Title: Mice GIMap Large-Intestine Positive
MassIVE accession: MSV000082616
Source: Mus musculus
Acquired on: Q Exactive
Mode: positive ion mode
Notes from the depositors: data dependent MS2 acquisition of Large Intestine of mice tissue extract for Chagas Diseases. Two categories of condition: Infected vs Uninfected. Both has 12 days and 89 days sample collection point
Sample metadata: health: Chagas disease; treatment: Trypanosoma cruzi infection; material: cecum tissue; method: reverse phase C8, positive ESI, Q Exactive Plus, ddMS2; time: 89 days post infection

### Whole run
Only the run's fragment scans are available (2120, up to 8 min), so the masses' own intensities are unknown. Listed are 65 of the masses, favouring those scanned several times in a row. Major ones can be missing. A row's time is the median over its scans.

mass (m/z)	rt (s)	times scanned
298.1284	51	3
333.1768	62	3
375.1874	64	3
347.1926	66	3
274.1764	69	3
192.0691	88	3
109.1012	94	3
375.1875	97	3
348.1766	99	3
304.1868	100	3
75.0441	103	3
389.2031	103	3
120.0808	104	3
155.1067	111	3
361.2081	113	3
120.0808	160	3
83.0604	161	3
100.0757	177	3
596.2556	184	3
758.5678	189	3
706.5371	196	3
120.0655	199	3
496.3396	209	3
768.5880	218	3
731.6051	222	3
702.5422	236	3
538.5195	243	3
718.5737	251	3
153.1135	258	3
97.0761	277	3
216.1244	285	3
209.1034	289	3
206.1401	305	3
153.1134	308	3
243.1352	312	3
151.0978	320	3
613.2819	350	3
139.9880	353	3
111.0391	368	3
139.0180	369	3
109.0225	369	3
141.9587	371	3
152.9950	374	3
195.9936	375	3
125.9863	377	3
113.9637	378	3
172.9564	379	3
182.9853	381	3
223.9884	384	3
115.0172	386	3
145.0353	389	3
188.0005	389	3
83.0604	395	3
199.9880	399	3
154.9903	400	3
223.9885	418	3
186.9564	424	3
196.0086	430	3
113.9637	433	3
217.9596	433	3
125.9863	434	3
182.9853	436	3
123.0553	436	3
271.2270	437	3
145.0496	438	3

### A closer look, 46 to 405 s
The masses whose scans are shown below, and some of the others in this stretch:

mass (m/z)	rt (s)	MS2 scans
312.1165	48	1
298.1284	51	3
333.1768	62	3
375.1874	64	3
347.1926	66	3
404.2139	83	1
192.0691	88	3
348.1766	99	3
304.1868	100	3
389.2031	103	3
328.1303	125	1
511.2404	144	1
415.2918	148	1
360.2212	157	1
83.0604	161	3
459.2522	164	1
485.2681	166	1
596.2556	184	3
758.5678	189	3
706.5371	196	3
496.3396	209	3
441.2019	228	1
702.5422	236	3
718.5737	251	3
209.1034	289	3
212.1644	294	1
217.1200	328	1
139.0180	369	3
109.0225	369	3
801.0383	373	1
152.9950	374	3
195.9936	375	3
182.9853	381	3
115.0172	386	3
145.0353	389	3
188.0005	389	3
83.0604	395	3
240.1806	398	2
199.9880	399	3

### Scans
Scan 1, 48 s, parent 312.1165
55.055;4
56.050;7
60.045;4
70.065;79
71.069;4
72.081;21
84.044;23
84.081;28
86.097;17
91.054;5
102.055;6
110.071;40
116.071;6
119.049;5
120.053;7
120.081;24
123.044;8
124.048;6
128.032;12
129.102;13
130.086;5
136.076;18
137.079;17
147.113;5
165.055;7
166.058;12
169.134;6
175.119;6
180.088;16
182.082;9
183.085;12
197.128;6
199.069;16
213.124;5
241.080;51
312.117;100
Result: Likely formula C11H19N3O6 ([M+Na]+, ion C11H19N3NaO6+). Estimated probability 0.86.
Annotated peaks:
  312.117 C11H19N3NaO6+ precursor
  241.080 C8H14N2NaO5+
  213.124 C10H17N2O3+
  199.069 C6H12N2NaO4+
  197.128 C10H17N2O2+
  182.082 C9H12NO3+
  169.134 C9H17N2O+
  166.058 C5H9N3NaO2+
  165.055 C9H9O3+
  147.113 C6H15N2O2+
  136.076 C8H10NO+
  130.086 C6H12NO2+
  129.102 C6H13N2O+
  128.032 C3H7NNaO3+
  124.048 C3H7N3NaO+
  123.044 C7H7O2+
  120.081 C8H10N+
  120.053 C4H7N3Na+
  119.049 C8H7O+
  116.071 C5H10NO2+
  110.071 C5H8N3+
  102.055 C4H8NO2+
  91.054 C7H7+
  86.097 C5H12N+
  84.081 C5H10N+
  84.044 C4H6NO+
  72.081 C4H10N+
  70.065 C4H8N+
  60.045 C2H6NO+
  56.050 C3H6N+
  55.055 C4H7+

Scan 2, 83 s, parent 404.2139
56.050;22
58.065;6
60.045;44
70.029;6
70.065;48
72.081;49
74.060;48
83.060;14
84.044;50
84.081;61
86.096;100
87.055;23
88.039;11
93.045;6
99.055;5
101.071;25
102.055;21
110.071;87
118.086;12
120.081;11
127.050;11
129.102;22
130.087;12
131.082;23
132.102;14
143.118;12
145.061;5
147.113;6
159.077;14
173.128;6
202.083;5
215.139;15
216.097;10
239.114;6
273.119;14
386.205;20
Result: Ion formula probably C16H30N5O7+. Estimated probability 0.69.
Annotated peaks:
  386.205 C16H28N5O6+
  273.119 C10H17N4O5+
  239.114 C10H15N4O3+
  216.097 C8H14N3O4+
  215.139 C10H19N2O3+
  202.083 C7H12N3O4+
  173.128 C8H17N2O2+
  159.077 C6H11N2O3+
  147.113 C6H15N2O2+
  145.061 C5H9N2O3+
  143.118 C7H15N2O+
  132.102 C6H14NO2+
  131.082 C5H11N2O2+
  130.087 C6H12NO2+
  129.102 C6H13N2O+
  127.050 C5H7N2O2+
  120.081 C8H10N+
  118.086 C5H12NO2+
  110.071 C5H8N3+
  102.055 C4H8NO2+
  101.071 C4H9N2O+
  99.055 C4H7N2O+
  93.045 C5H5N2+
  88.039 C3H6NO2+
  87.055 C3H7N2O+
  86.096 C5H12N+
  84.081 C5H10N+
  84.044 C4H6NO+
  83.060 C4H7N2+
  74.060 C3H8NO+
  72.081 C4H10N+
  70.065 C4H8N+
  70.029 C3H4NO+
  60.045 C2H6NO+
  58.065 C3H8N+
  56.050 C3H6N+

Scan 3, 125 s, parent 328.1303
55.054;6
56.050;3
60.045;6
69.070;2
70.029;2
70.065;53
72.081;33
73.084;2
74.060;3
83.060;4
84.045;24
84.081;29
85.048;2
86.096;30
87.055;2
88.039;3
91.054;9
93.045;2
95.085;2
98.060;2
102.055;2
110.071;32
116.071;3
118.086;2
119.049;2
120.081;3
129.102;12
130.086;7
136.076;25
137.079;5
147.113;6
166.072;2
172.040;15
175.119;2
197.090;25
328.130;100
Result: Likely formula C12H23N3O4S ([M+Na]+, ion C12H23N3NaO4S+). Estimated probability 0.88. Class: Carboxylic acids and derivatives. Another ion of the same compound would help confirm this.
Annotated peaks:
  328.130 C12H23N3NaO4S+ precursor
  197.090 C7H14N2NaO3+
  147.113 C6H15N2O2+
  136.076 C8H10NO+
  130.086 C6H12NO2+
  129.102 C6H13N2O+
  120.081 C8H10N+
  119.049 C8H7O+
  118.086 C5H12NO2+
  116.071 C5H10NO2+
  110.071 C5H8N3+
  91.054 C7H7+
  88.039 C3H6NO2+
  87.055 C3H7N2O+
  86.096 C5H12N+
  84.081 C5H10N+
  84.045 C4H6NO+
  83.060 C4H7N2+
  74.060 C3H8NO+
  72.081 C4H10N+
  70.065 C4H8N+
  70.029 C3H4NO+
  60.045 C2H6NO+
  56.050 C3H6N+
  55.054 C4H7+

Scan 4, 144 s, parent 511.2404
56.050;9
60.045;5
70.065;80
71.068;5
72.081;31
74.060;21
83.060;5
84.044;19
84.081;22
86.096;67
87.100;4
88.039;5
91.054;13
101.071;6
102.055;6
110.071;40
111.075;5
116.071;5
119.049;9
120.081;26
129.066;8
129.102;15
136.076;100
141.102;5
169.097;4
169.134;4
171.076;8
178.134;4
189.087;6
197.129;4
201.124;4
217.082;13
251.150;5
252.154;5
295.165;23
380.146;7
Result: By mass alone: 171.076 C7H11N2O3+, 136.076 C8H10NO+, 129.102 C6H13N2O+, 129.066 C5H9N2O2+, 120.081 C8H10N+, 116.071 C5H10NO2+, 110.071 C5H8N3+, 102.055 C4H8NO2+, 101.071 C4H9N2O+, 91.054 C7H7+, 86.096 C5H12N+, 84.081 C5H10N+, 84.044 C4H6NO+, 83.060 C4H7N2+, 74.060 C3H8NO+, 72.081 C4H10N+, 70.065 C4H8N+, 56.050 C3H6N+. Tentative formulas, best first: C23H35N4O9+ 0.11.

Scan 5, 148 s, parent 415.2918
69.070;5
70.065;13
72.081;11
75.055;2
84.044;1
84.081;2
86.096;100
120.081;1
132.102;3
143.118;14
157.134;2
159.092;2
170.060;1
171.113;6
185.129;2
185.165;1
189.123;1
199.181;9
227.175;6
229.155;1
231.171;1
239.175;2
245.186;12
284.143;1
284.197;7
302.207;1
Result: Tentatively CC(C)CC(NC(=O)C(CC(C)C)NC(=O)C(NC(=O)C(C)N)C(C)C)C(=O)O or a related isomer (C20H38N4O5, [M+H]+). Estimated probability 0.51. Class: Polypeptides.
Annotated peaks:
  284.197 C14H26N3O3+
  245.186 C12H25N2O3+
  227.175 C12H23N2O2+
  199.181 C11H23N2O+
  171.113 C8H15N2O2+
  143.118 C7H15N2O+
  86.096 C5H12N+
  72.081 C4H10N+
  70.065 C4H8N+
  69.070 C5H9+

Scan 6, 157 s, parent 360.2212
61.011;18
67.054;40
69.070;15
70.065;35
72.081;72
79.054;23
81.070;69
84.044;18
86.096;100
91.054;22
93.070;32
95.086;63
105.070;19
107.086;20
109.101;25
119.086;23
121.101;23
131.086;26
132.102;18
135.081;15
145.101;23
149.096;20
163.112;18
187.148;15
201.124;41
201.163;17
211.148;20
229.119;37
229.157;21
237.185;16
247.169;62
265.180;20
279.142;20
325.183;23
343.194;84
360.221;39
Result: Losses from the precursor: NH3 to 343.194, H2O + NH3 to 325.183. By mass alone: 149.096 C10H13O+, 145.101 C11H13+, 135.081 C9H11O+, 132.102 C6H14NO2+, 131.086 C10H11+, 121.101 C9H13+, 119.086 C9H11+, 109.101 C8H13+, 107.086 C8H11+, 105.070 C8H9+, 95.086 C7H11+, 93.070 C7H9+, 91.054 C7H7+, 86.096 C5H12N+, 84.044 C4H6NO+, 81.070 C6H9+, 79.054 C6H7+, 72.081 C4H10N+, 70.065 C4H8N+, 69.070 C5H9+, 67.054 C5H7+. Tentative formulas, best first: C18H34NO4S+ 0.25.

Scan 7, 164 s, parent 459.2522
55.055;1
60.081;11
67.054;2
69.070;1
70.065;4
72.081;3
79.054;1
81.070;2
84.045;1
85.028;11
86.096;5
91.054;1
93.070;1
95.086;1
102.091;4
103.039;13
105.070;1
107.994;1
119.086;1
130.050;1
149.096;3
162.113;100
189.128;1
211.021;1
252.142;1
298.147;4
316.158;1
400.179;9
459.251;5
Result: Tentative formulas, best first: C22H39N2O6S+ 0.62. If right, neutral C22H38N2O6S, [M+H]+. Assuming C22H39N2O6S+: peaks explained: 400.179 C19H30NO6S+, 162.113 C7H16NO3+, 103.039 C4H7O3+, 86.096 C5H12N+, 85.028 C4H5O2+, 60.081 C3H10N+.

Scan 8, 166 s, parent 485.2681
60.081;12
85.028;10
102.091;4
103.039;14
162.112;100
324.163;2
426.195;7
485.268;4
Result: Ion formula probably C27H42NaO4S+. Another ion of the same compound would help confirm this. Much of the strong signal is not assigned to this ion.

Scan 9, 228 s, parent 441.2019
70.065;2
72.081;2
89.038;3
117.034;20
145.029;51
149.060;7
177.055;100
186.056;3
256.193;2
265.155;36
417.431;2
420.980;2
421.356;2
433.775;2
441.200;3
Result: Likely Diferuloyl putrescine, COc1cc(C=CC(=O)NCCCCNC(=O)C=Cc2ccc(O)c(OC)c2)ccc1O (C24H28N2O6, [M+H]+). Estimated probability 0.86. Class: Cinnamic acids and derivatives.
Annotated peaks:
  441.200 C24H29N2O6+ precursor
  265.155 C14H21N2O3+ from *NCCCCNC(=O)C=Cc1ccc(O)c(OC)c1
  177.055 C10H9O3+ feruloyl acylium
  149.060 C9H9O2+ from *C=Cc1ccc(O)c(OC)c1
  145.029 C9H5O2+
  117.034 C8H5O+
Possible structures for C24H28N2O6 [M+H]+ (probability):
  Diferuloyl putrescine, COc1cc(C=CC(=O)NCCCCNC(=O)C=Cc2ccc(O)c(OC)c2)ccc1O, p=0.86
  other, p=0.14

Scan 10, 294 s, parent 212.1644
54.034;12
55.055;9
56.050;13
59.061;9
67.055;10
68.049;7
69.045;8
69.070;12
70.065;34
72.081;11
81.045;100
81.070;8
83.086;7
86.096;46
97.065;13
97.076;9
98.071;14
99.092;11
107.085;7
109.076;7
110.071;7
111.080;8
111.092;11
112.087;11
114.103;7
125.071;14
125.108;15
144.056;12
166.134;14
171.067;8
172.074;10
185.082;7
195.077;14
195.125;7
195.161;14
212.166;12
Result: Ion formula probably C12H22NO2+.

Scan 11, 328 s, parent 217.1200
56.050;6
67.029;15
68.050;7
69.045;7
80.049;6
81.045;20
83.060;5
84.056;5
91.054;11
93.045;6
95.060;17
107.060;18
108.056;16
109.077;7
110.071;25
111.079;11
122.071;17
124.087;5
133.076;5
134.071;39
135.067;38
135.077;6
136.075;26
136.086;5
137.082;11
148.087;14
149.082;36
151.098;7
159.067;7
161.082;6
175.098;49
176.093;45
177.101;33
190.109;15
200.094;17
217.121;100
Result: Ion formula probably C10H13N6+. Estimated probability 0.74.
Annotated peaks:
  217.121 C10H13N6+ precursor
  200.094 C10H10N5+
  190.109 C9H12N5+
  177.101 C8H11N5+•
  176.093 C8H10N5+
  175.098 C9H11N4+
  161.082 C8H9N4+
  159.067 C8H7N4+
  151.098 C7H11N4+
  149.082 C7H9N4+
  148.087 C8H10N3+
  137.082 C6H9N4+
  136.075 C6H8N4+•
  135.067 C6H7N4+
  134.071 C7H8N3+
  133.076 C8H9N2+
  124.087 C6H10N3+
  122.071 C6H8N3+
  110.071 C5H8N3+
  109.077 C6H9N2+
  108.056 C5H6N3+
  107.060 C6H7N2+
  95.060 C5H7N2+
  93.045 C5H5N2+
  84.056 C3H6N3+
  83.060 C4H7N2+
  81.045 C4H5N2+
  80.049 C5H6N+
  69.045 C3H5N2+
  68.050 C4H6N+
  67.029 C3H3N2+
  56.050 C3H6N+

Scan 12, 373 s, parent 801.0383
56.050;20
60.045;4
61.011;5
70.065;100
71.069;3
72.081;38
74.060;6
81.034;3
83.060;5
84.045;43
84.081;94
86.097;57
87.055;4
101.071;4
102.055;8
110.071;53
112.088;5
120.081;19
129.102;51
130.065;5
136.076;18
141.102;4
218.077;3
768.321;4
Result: By mass alone: 136.076 C8H10NO+, 129.102 C6H13N2O+, 120.081 C8H10N+, 110.071 C5H8N3+, 102.055 C4H8NO2+, 86.097 C5H12N+, 84.081 C5H10N+, 84.045 C4H6NO+, 83.060 C4H7N2+, 74.060 C3H8NO+, 72.081 C4H10N+, 70.065 C4H8N+, 56.050 C3H6N+.

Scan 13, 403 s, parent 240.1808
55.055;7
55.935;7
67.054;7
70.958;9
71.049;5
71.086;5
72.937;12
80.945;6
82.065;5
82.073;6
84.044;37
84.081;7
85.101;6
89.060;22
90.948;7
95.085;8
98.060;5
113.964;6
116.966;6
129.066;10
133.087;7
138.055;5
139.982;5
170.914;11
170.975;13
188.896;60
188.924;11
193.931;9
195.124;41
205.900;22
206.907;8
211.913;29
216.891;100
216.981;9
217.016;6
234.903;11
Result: Ion formula probably C10H26NO5+. The call may need more than this one scan. Much of the strong signal is not assigned to this ion.

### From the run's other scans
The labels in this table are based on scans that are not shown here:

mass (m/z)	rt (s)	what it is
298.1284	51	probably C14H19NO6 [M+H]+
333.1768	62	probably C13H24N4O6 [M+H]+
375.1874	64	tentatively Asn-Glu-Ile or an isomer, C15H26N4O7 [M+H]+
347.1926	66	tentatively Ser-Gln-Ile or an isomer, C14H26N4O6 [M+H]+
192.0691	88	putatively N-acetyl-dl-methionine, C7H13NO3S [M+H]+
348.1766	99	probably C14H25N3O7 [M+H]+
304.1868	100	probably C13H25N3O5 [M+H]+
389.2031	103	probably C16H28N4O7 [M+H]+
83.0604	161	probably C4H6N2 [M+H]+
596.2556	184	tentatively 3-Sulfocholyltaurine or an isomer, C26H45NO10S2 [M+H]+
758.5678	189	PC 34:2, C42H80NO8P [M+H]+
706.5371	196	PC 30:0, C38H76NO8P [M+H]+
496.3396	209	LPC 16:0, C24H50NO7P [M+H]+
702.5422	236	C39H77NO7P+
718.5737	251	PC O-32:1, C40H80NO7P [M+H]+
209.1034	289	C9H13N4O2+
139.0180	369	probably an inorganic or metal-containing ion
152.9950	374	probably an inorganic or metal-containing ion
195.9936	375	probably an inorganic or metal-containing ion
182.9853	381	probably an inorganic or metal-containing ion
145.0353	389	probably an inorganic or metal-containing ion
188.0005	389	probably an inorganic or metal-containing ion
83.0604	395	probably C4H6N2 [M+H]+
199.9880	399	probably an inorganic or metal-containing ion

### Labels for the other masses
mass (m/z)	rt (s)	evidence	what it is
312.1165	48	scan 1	probably C11H19N3O6 [M+Na]+
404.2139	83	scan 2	tentatively C16H30N5O7+
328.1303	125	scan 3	probably C12H23N3O4S [M+Na]+
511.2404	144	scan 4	no label
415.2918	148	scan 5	tentatively CC(C)CC(NC(=O)C(CC(C)C)NC(=O)C(NC(=O)C(C)N)C(C)C)C(=O)O or an isomer, C20H38N4O5 [M+H]+
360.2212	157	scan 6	no label
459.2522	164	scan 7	no label
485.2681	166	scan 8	tentatively C27H42NaO4S+ (the spectrum may be mixed)
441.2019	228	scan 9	likely Diferuloyl putrescine, C24H28N2O6 [M+H]+
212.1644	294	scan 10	tentatively C12H22NO2+
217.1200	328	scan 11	tentatively C10H13N6+
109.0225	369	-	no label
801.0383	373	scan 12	no label
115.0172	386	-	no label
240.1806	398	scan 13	tentatively C10H26NO5+ (the spectrum may be mixed)